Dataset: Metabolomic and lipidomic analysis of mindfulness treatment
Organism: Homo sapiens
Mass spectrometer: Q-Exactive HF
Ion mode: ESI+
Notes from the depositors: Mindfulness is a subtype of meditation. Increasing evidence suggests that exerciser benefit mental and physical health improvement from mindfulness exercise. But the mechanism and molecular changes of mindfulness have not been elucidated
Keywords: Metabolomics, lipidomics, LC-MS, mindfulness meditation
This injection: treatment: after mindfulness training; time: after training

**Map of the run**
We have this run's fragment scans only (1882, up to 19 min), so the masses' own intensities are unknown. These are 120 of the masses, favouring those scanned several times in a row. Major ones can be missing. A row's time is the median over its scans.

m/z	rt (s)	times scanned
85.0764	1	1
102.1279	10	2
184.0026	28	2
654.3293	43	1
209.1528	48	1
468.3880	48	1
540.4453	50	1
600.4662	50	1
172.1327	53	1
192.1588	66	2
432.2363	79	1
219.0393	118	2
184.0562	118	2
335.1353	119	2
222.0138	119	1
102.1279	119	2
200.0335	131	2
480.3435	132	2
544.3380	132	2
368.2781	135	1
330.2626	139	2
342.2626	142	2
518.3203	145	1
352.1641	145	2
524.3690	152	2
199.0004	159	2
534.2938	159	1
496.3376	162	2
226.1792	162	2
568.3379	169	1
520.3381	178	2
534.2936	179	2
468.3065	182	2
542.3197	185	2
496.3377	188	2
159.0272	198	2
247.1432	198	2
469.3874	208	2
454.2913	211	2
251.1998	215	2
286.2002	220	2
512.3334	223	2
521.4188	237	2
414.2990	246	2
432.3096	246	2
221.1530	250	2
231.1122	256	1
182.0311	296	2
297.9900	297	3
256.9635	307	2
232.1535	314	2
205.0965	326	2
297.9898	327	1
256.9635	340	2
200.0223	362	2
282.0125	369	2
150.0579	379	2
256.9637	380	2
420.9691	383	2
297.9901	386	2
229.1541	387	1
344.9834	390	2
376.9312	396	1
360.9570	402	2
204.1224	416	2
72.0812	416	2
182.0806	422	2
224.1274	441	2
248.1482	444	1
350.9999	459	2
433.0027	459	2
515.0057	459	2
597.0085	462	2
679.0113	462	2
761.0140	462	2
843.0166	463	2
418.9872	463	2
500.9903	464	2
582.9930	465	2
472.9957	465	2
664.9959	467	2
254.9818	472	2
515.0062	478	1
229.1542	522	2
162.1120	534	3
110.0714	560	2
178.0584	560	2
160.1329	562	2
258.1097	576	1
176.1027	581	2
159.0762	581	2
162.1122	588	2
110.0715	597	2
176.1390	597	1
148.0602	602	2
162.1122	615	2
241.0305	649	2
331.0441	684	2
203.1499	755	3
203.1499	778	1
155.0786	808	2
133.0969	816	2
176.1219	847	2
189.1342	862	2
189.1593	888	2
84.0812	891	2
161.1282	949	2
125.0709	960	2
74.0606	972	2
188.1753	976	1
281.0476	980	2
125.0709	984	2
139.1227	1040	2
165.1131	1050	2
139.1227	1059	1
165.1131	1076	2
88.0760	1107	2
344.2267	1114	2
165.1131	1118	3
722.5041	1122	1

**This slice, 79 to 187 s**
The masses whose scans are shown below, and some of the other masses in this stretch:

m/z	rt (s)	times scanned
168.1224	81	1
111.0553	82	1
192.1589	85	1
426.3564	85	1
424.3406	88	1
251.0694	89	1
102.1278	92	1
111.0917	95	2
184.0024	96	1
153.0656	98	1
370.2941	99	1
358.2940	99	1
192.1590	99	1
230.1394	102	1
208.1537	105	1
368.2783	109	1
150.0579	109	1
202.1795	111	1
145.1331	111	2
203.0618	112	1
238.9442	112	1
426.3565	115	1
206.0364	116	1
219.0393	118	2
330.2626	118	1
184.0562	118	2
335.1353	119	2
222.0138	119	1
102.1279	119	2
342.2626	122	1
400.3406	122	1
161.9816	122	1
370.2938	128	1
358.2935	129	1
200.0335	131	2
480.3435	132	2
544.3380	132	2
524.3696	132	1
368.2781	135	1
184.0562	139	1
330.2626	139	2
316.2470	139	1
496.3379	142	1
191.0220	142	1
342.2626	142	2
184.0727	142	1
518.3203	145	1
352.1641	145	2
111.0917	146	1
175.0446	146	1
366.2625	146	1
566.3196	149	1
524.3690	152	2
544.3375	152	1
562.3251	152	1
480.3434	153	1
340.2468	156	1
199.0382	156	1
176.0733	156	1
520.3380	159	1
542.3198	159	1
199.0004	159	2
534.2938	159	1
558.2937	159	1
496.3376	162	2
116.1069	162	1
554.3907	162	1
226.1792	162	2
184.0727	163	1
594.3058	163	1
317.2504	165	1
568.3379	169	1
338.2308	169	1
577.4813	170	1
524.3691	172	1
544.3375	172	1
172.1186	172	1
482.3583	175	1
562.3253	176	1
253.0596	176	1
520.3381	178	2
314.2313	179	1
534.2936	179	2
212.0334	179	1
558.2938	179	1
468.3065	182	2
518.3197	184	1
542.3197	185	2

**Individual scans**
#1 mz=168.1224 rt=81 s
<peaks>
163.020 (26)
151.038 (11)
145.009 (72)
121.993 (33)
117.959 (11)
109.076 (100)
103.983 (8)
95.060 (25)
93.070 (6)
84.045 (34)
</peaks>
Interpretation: Composition C6H18NO4+; not identified further. This ion alone may not settle the call. Some main peaks are unassigned, so the spectrum may be mixed.

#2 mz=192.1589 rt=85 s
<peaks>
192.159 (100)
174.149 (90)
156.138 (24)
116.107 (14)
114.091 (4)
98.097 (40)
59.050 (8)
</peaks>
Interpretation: Level 2: Triisopropanolamine | C9H21NO3 | [M+H]+ | OC(C)CN(CC(C)O)CC(C)O.
Annotated peaks: 192.159 = precursor; 174.149 = C9H20NO2+ (loss of H2O); 156.138 = C9H18NO+ (loss of 2 H2O); 116.107 = C6H14NO+ (loss of C3H8O2); 114.091 = C6H12NO+; 98.097 = C6H12N+; 59.050 = C3H7O+

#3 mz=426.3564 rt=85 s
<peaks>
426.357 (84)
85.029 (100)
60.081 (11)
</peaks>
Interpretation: Composition C25H48NO4+; not identified further. Likely class: Fatty Acyls.
Annotated peaks: 426.357 = precursor; 85.029 = C4H5O2+; 60.081 = C3H10N+

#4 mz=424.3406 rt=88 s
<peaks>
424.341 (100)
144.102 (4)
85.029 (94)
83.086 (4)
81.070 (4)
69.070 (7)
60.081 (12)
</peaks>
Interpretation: Composition C25H46NO4+; not identified further. Likely class: Fatty Acyls.
Annotated peaks: 424.341 = precursor; 144.102 = C7H14NO2+; 85.029 = C4H5O2+; 83.086 = C6H11+; 81.070 = C6H9+; 69.070 = C5H9+; 60.081 = C3H10N+

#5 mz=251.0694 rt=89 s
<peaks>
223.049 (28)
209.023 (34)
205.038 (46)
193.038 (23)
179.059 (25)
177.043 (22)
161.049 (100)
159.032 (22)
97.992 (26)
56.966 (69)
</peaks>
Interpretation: Likely calcium adduct ion: CaC10H15N2O3+.

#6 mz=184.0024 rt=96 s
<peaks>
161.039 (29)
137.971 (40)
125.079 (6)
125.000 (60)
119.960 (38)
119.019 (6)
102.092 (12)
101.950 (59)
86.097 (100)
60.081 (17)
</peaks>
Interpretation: No confident formula. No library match.

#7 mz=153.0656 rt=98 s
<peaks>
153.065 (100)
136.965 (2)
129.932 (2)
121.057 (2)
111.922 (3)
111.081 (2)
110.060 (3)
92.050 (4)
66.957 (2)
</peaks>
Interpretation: C7H9N2O2+; most likely C7H8N2O2 as [M+H]+. No structure assigned.

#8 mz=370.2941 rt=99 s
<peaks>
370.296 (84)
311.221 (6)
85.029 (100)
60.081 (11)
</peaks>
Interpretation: CAR 14:1, C21H39NO4, [M+H]+; acylcarnitine by its class-specific fragments. Double-bond position and branching are not determined.
Annotated peaks: 370.296 = precursor; 311.221 = C18H31O4+ (loss of C3H9N); 85.029 = C4H5O2+; 60.081 = C3H10N+

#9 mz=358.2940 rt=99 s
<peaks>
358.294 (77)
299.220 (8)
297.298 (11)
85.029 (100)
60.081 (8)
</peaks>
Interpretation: [M+H]+ of CAR 13:0, C20H39NO4 (rule-based lipid annotation).
Annotated peaks: 358.294 = precursor; 85.029 = C4H5O2+; 60.081 = C3H10N+

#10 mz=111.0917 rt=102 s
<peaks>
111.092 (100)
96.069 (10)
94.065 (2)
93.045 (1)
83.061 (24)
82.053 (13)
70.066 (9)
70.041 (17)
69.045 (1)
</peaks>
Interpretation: Tentative composition C6H11N2+.
Annotated peaks: 111.092 = precursor; 94.065 = C6H8N+ (loss of NH3); 83.061 = C4H7N2+ (loss of C2H4); 70.066 = C4H8N+ (loss of C2H3N); 69.045 = C3H5N2+ (loss of C3H6)

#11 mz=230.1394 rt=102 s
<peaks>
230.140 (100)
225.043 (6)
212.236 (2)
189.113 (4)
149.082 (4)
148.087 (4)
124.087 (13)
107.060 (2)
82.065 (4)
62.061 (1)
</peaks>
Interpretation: Composition C12H16N5+; not identified further. Likely class: Diazines.
Annotated peaks: 230.140 = precursor; 189.113 = C10H13N4+ (loss of C2H3N); 149.082 = C7H9N4+ (loss of C5H7N); 148.087 = C8H10N3+ (loss of C4H6N2); 124.087 = C6H10N3+; 107.060 = C6H7N2+; 82.065 = C5H8N+

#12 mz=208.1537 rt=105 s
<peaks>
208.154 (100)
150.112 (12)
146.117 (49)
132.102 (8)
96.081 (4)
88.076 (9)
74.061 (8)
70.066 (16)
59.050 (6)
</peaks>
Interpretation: Composition C9H22NO4+; not identified further.
Annotated peaks: 208.154 = precursor; 150.112 = C6H16NO3+ (loss of C3H6O); 146.117 = C7H16NO2+ (loss of C2H6O2); 132.102 = C6H14NO2+ (loss of C3H8O2); 96.081 = C6H10N+; 88.076 = C4H10NO+; 74.061 = C3H8NO+; 70.066 = C4H8N+; 59.050 = C3H7O+

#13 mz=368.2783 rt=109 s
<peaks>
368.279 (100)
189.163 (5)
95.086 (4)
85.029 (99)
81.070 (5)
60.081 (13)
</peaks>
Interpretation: Level 3: CAR 14:2 | C21H37NO4 | [M+H]+.
Annotated peaks: 368.279 = precursor; 189.163 = C14H21+; 95.086 = C7H11+; 85.029 = C4H5O2+; 81.070 = C6H9+; 60.081 = C3H10N+

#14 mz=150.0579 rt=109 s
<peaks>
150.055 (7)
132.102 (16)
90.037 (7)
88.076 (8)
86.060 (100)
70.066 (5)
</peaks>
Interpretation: C5H12NO2S+; most likely C5H11NO2S as [M+H]+. No structure assigned.
Annotated peaks: 90.037 = C3H8NS+ (loss of C2H4O2); 88.076 = C4H10NO+ (loss of CH2OS); 86.060 = C4H8NO+ (loss of CH4OS); 70.066 = C4H8N+ (loss of CH4O2S)

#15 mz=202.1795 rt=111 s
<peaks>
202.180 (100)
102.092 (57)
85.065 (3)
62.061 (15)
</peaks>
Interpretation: Tentatively 4-Hydroxy-1-(2-hydroxyethyl)-2,2,6,6-tetramethylpiperidine, CC1(C)CC(O)CC(C)(C)N1CCO or a related isomer (C11H23NO2, [M+H]+). Likely class: Piperidines.
Annotated peaks: 202.180 = precursor; 102.092 = C5H12NO+; 85.065 = C5H9O+; 62.061 = C2H8NO+
Ranked candidates for C11H23NO2 [M+H]+: 39% 4-Hydroxy-1-(2-hydroxyethyl)-2,2,6,6-tetramethylpiperidine, CC1(C)CC(O)CC(C)(C)N1CCO; 4% 1-(2-hydroxyethyl)-2,2,5,6-tetramethylpiperidin-4-ol, CC1C(O)CC(C)(C)N(CCO)C1C; 4% 1-(2-hydroxyethyl)-2,2,5,5-tetramethylpiperidin-4-ol, CC1(C)CN(CCO)C(C)(C)CC1O; 53% none of these

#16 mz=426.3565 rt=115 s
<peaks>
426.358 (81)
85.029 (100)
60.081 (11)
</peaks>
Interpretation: CAR 18:1, C25H47NO4, [M+H]+; acylcarnitine by its class-specific fragments.
Annotated peaks: 426.358 = precursor; 85.029 = C4H5O2+; 60.081 = C3H10N+

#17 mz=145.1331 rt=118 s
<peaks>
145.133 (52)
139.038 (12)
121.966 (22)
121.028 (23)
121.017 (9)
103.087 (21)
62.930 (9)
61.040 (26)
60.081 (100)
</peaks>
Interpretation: Composition C7H17N2O+; not identified further. This ion alone may not settle the call.
Annotated peaks: 145.133 = precursor; 103.087 = C4H11N2O+ (loss of C3H6); 60.081 = C3H10N+ (loss of C4H7NO)

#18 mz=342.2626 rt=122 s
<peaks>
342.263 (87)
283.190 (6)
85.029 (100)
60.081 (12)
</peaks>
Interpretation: Fragments are those of a acylcarnitine. Mass fits CAR 12:1, C19H35NO4, as [M+H]+.
Annotated peaks: 342.263 = precursor; 283.190 = C16H27O4+ (loss of C3H9N); 85.029 = C4H5O2+; 60.081 = C3H10N+

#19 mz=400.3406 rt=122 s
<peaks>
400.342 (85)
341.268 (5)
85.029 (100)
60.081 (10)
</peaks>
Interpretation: Composition C23H46NO4+; not identified further. Likely class: Fatty Acyls.
Annotated peaks: 400.342 = precursor; 341.268 = C20H37O4+ (loss of C3H9N); 85.029 = C4H5O2+; 60.081 = C3H10N+

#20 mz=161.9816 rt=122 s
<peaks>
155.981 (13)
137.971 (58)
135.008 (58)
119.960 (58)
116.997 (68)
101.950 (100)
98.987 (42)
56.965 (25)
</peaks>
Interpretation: Reads as inorganic or metal-containing ion.

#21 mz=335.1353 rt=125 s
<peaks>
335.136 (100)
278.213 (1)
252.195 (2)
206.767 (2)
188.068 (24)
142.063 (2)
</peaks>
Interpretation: Composition C18H20N2NaO3+; not identified further.
Annotated peaks: 335.136 = precursor; 188.068 = C9H11NNaO2+; 142.063 = C8H9NNa+
Ranked candidates for C18H20N2O3 [M+Na]+: 19% Phe-Phe, NC(Cc1ccccc1)C(=O)NC(Cc1ccccc1)C(=O)O; 81% none of these

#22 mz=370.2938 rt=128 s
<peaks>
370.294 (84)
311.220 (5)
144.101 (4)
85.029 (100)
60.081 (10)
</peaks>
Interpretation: C21H40NO4+; most likely C21H40NO4 as [M]+. No structure assigned. Likely class: Fatty Acyls.
Annotated peaks: 370.294 = precursor; 144.101 = C7H14NO2+; 85.029 = C4H5O2+; 60.081 = C3H10N+

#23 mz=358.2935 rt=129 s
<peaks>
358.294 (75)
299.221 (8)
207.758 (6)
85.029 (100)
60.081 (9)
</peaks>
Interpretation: Lipid: CAR 13:0 (C20H39NO4, [M+H]+).
Annotated peaks: 358.294 = precursor; 299.221 = C17H31O4+ (loss of C3H9N); 85.029 = C4H5O2+; 60.081 = C3H10N+

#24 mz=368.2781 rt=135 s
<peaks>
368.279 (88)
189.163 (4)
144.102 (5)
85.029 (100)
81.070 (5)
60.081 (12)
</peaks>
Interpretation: Level 3: CAR 14:2 | C21H37NO4 | [M+H]+.
Annotated peaks: 368.279 = precursor; 189.163 = C14H21+; 144.102 = C7H14NO2+; 85.029 = C4H5O2+; 81.070 = C6H9+; 60.081 = C3H10N+

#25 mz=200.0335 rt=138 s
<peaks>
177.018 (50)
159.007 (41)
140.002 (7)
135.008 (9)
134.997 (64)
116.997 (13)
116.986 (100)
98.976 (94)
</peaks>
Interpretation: Likely calcium adduct ion: CaC5H10N3O3+.

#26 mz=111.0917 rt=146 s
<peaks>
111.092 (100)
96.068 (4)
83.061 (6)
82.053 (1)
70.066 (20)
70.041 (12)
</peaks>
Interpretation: Tentative composition C6H11N2+.
Annotated peaks: 111.092 = precursor; 83.061 = C4H7N2+ (loss of C2H4); 70.066 = C4H8N+ (loss of C2H3N)

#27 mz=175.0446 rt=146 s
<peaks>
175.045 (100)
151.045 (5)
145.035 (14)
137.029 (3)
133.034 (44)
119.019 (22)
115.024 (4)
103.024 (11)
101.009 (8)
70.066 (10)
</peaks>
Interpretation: Mass differences fit CH2O to 145.035, C2H2O to 133.034. No confident formula. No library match.

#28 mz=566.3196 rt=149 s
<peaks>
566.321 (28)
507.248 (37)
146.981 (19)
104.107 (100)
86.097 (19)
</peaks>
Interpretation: Tentatively the lipid LPC 20:4 (C28H50NO7P, [M+Na]+).
Annotated peaks: 566.321 = precursor; 507.248 = C25H41NaO7P+ (loss of C3H9N); 146.981 = C2H5NaO4P+; 104.107 = C5H14NO+; 86.097 = C5H12N+

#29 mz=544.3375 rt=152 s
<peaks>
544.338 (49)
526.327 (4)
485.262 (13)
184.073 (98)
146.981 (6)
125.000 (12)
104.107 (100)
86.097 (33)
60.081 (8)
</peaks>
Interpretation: Appears at about the same time as scan 28, and together they fit one molecule, C28H50NO7P, as [M+Na]+ there and [M+H]+ here. [M+H]+ of LPC 20:4, C28H50NO7P.
Annotated peaks: 544.338 = precursor; 184.073 = C5H15NO4P+; 125.000 = C2H6O4P+; 104.107 = C5H14NO+; 86.097 = C5H12N+; 60.081 = C3H10N+

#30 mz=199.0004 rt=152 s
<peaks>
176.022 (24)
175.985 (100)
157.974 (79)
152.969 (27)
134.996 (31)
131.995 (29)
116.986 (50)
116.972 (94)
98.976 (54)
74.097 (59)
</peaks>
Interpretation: Reads as inorganic or metal-containing ion.

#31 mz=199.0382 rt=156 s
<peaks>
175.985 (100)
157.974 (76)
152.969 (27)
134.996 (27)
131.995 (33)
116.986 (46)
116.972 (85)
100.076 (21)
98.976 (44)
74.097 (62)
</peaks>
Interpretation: Reads as inorganic or metal-containing ion.

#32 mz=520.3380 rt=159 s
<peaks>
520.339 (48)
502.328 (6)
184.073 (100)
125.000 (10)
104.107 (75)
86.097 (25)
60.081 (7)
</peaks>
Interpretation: Lipid: LPC 18:2 (C26H50NO7P, [M+H]+).
Annotated peaks: 520.339 = precursor; 502.328 = C26H49NO6P+ (loss of H2O); 184.073 = C5H15NO4P+; 125.000 = C2H6O4P+; 104.107 = C5H14NO+; 86.097 = C5H12N+; 60.081 = C3H10N+

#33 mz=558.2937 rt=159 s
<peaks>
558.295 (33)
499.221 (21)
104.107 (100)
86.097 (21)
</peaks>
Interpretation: Elutes with scan 32, and the two masses fit one molecule, C26H50NO7P, as [M+H]+ there and [M+K]+ here. Tentatively the lipid LPC 18:2 (C26H50NO7P, [M+K]+).
Annotated peaks: 558.295 = precursor; 499.221 = C23H41KO7P+ (loss of C3H9N); 104.107 = C5H14NO+; 86.097 = C5H12N+

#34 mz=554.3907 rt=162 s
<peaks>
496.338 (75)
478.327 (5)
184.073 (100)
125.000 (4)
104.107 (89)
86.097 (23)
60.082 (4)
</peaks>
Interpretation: C26H57N3O7P+; most likely C26H53N2O7P as [M+NH4]+. No structure assigned.
Annotated peaks: 496.338 = C24H51NO7P+ (loss of C2H6N2); 184.073 = C5H15NO4P+; 125.000 = C2H6O4P+; 104.107 = C5H14NO+; 86.097 = C5H12N+; 60.082 = C3H10N+

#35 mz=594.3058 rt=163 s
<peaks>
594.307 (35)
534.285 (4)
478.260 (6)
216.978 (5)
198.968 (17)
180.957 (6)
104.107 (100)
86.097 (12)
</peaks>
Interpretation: By mass alone: 104.107 C5H14NO+, 86.097 C5H12N+. Candidate ion formulas, none certain: C29H49NNaO8S+ 0.20. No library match.

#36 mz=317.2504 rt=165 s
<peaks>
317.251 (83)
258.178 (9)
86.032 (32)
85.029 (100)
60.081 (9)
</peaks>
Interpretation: Tentative composition C17H34NO4+. The selected precursor is its M+1 isotope peak.

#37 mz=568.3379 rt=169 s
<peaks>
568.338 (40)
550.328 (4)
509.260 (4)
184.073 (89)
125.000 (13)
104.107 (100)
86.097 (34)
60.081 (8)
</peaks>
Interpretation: Tentatively the lipid LPC 22:6 (C30H50NO7P, [M+H]+).
Annotated peaks: 568.338 = precursor; 550.328 = C30H49NO6P+ (loss of H2O); 184.073 = C5H15NO4P+; 125.000 = C2H6O4P+; 104.107 = C5H14NO+; 86.097 = C5H12N+; 60.081 = C3H10N+

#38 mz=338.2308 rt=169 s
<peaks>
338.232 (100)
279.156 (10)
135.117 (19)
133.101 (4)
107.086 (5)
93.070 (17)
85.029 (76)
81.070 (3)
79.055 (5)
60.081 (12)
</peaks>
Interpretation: C19H32NO4+; most likely C19H31NO4 as [M+H]+. No structure assigned.
Annotated peaks: 338.232 = precursor; 135.117 = C10H15+; 133.101 = C10H13+; 107.086 = C8H11+; 93.070 = C7H9+; 85.029 = C4H5O2+; 81.070 = C6H9+; 79.055 = C6H7+; 60.081 = C3H10N+

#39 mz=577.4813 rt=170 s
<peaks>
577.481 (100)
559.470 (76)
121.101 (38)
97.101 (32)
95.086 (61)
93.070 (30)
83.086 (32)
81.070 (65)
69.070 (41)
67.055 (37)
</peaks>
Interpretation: Composition C36H65O5+; not identified further. Likely class: Fatty Acyls.
Annotated peaks: 577.481 = precursor; 121.101 = C9H13+; 97.101 = C7H13+; 95.086 = C7H11+; 93.070 = C7H9+; 83.086 = C6H11+; 81.070 = C6H9+; 69.070 = C5H9+; 67.055 = C5H7+

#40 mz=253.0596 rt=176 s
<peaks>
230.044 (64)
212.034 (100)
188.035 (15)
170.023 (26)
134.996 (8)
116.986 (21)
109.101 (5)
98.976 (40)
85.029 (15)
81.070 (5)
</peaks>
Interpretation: By mass alone: 85.029 C4H5O2+. No confident formula. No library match.

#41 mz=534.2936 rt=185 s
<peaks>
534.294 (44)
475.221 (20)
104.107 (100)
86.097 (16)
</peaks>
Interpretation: Probably LPC 16:0, C24H50NO7P, as [M+K]+.
Annotated peaks: 534.294 = precursor; 475.221 = C21H41KO7P+ (loss of C3H9N); 104.107 = C5H14NO+; 86.097 = C5H12N+

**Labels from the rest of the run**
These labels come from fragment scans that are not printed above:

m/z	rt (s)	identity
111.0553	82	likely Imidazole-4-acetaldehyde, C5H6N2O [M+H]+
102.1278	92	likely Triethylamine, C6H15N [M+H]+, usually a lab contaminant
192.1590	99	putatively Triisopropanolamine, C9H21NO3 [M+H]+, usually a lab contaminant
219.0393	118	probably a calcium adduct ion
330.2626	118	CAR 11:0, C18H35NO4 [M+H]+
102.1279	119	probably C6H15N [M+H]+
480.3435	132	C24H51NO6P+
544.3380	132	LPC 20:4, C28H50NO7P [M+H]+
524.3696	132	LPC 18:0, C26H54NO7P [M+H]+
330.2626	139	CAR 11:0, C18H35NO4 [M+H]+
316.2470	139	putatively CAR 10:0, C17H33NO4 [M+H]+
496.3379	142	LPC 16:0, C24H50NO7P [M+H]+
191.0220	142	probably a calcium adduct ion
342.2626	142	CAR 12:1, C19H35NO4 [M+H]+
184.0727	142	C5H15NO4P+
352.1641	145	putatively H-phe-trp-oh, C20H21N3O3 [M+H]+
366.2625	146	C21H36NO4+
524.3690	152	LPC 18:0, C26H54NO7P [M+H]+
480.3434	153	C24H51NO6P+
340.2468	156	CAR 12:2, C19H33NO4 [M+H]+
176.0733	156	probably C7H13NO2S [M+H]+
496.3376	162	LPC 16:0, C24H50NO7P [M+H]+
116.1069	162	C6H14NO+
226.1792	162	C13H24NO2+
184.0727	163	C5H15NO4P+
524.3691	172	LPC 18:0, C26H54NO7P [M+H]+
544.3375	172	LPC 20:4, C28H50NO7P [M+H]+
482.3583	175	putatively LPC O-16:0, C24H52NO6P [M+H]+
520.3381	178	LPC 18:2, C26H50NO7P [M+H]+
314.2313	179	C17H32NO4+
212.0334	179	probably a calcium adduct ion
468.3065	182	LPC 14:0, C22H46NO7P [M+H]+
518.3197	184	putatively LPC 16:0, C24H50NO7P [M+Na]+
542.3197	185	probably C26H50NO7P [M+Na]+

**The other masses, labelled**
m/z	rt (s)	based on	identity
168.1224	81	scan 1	probably C6H18NO4+ (the spectrum may be mixed)
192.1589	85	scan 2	putatively Triisopropanolamine, C9H21NO3 [M+H]+, usually a lab contaminant
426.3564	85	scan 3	C25H48NO4+
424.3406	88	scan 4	C25H46NO4+
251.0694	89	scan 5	probably a calcium adduct ion
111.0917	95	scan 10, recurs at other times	tentatively C6H11N2+ (perhaps background, or a peak's tail)
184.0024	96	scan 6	unlabelled
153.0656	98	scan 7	probably C7H8N2O2 [M+H]+
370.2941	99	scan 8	CAR 14:1, C21H39NO4 [M+H]+
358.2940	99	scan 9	CAR 13:0, C20H39NO4 [M+H]+
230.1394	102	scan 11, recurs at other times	C12H16N5+ (perhaps background, or a peak's tail)
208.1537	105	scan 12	C9H22NO4+
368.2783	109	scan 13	CAR 14:2, C21H37NO4 [M+H]+
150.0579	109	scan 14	probably C5H11NO2S [M+H]+
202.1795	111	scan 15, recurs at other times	tentatively 4-Hydroxy-1-(2-hydroxyethyl)-2,2,6,6-tetramethylpiperidine or an isomer, C11H23NO2 [M+H]+, usually a lab contaminant (perhaps background, or a peak's tail)
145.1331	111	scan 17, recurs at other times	probably C7H17N2O+ (perhaps background, or a peak's tail)
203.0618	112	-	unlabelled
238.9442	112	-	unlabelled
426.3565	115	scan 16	CAR 18:1, C25H47NO4 [M+H]+
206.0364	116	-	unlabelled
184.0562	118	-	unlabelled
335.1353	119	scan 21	C18H20N2NaO3+
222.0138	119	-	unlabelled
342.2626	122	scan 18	CAR 12:1, C19H35NO4 [M+H]+
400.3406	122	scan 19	C23H46NO4+
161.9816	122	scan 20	probably an inorganic or metal-containing ion
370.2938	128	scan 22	probably C21H40NO4 [M]+
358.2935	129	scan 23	CAR 13:0, C20H39NO4 [M+H]+
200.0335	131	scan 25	probably a calcium adduct ion
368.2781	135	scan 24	CAR 14:2, C21H37NO4 [M+H]+
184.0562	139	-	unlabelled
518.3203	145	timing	probably [M+Na]+ of the molecule that gives 496.3379 (LPC 16:0)
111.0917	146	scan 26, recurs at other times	tentatively C6H11N2+ (perhaps background, or a peak's tail)
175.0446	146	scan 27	unlabelled
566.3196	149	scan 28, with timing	probably [M+Na]+ of the molecule that gives 544.3375 (LPC 20:4)
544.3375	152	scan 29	LPC 20:4, C28H50NO7P [M+H]+
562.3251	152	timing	probably [M+K]+ of the molecule that gives 524.3690 (LPC 18:0)
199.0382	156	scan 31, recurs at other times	probably an inorganic or metal-containing ion (perhaps background, or a peak's tail)
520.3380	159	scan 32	LPC 18:2, C26H50NO7P [M+H]+
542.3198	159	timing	probably [M+Na]+ of the molecule that gives 520.3380 (LPC 18:2)
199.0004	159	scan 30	probably an inorganic or metal-containing ion
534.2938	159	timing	probably [M+K]+ of the molecule that gives 496.3376 (LPC 16:0)
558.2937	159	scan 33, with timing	probably [M+K]+ of the molecule that gives 520.3380 (LPC 18:2)
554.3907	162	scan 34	probably C26H53N2O7P [M+NH4]+
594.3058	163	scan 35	unlabelled
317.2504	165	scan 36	perhaps an isotope peak of C17H34NO4+
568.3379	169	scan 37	tentatively LPC 22:6, C30H50NO7P [M+H]+
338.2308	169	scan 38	probably C19H31NO4 [M+H]+
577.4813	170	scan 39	C36H65O5+
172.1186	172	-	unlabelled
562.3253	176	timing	probably [M+K]+ of the molecule that gives 524.3691 (LPC 18:0)
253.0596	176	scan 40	unlabelled
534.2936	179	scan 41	likely LPC 16:0, C24H50NO7P [M+K]+
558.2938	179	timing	probably [M+K]+ of the molecule that gives 520.3381 (LPC 18:2)

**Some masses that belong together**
- At 142 s, 2 masses probably come from one molecule, LPC 16:0 (C24H50NO7P): 496.3379 [M+H]+ and 518.3203 [M+Na]+.
- At 152 s, 2 masses probably come from one molecule, LPC 18:0 (C26H54NO7P): 524.3690 [M+H]+ and 562.3251 [M+K]+.
- At 152 s, 2 masses probably come from one molecule, LPC 20:4 (C28H50NO7P): 544.3375 [M+H]+ and 566.3196 [M+Na]+.
- At 159 s, 3 masses probably come from one molecule, LPC 18:2 (C26H50NO7P): 520.3380 [M+H]+, 542.3198 [M+Na]+ and 558.2937 [M+K]+.
- At 162 s, 2 masses probably come from one molecule, LPC 16:0 (C24H50NO7P): 496.3376 [M+H]+ and 534.2938 [M+K]+.
- At 172 s, 2 masses probably come from one molecule, LPC 18:0 (C26H54NO7P): 524.3691 [M+H]+ and 562.3253 [M+K]+.
- At 178 s, 2 masses probably come from one molecule, LPC 18:2 (C26H50NO7P): 520.3381 [M+H]+ and 558.2938 [M+K]+.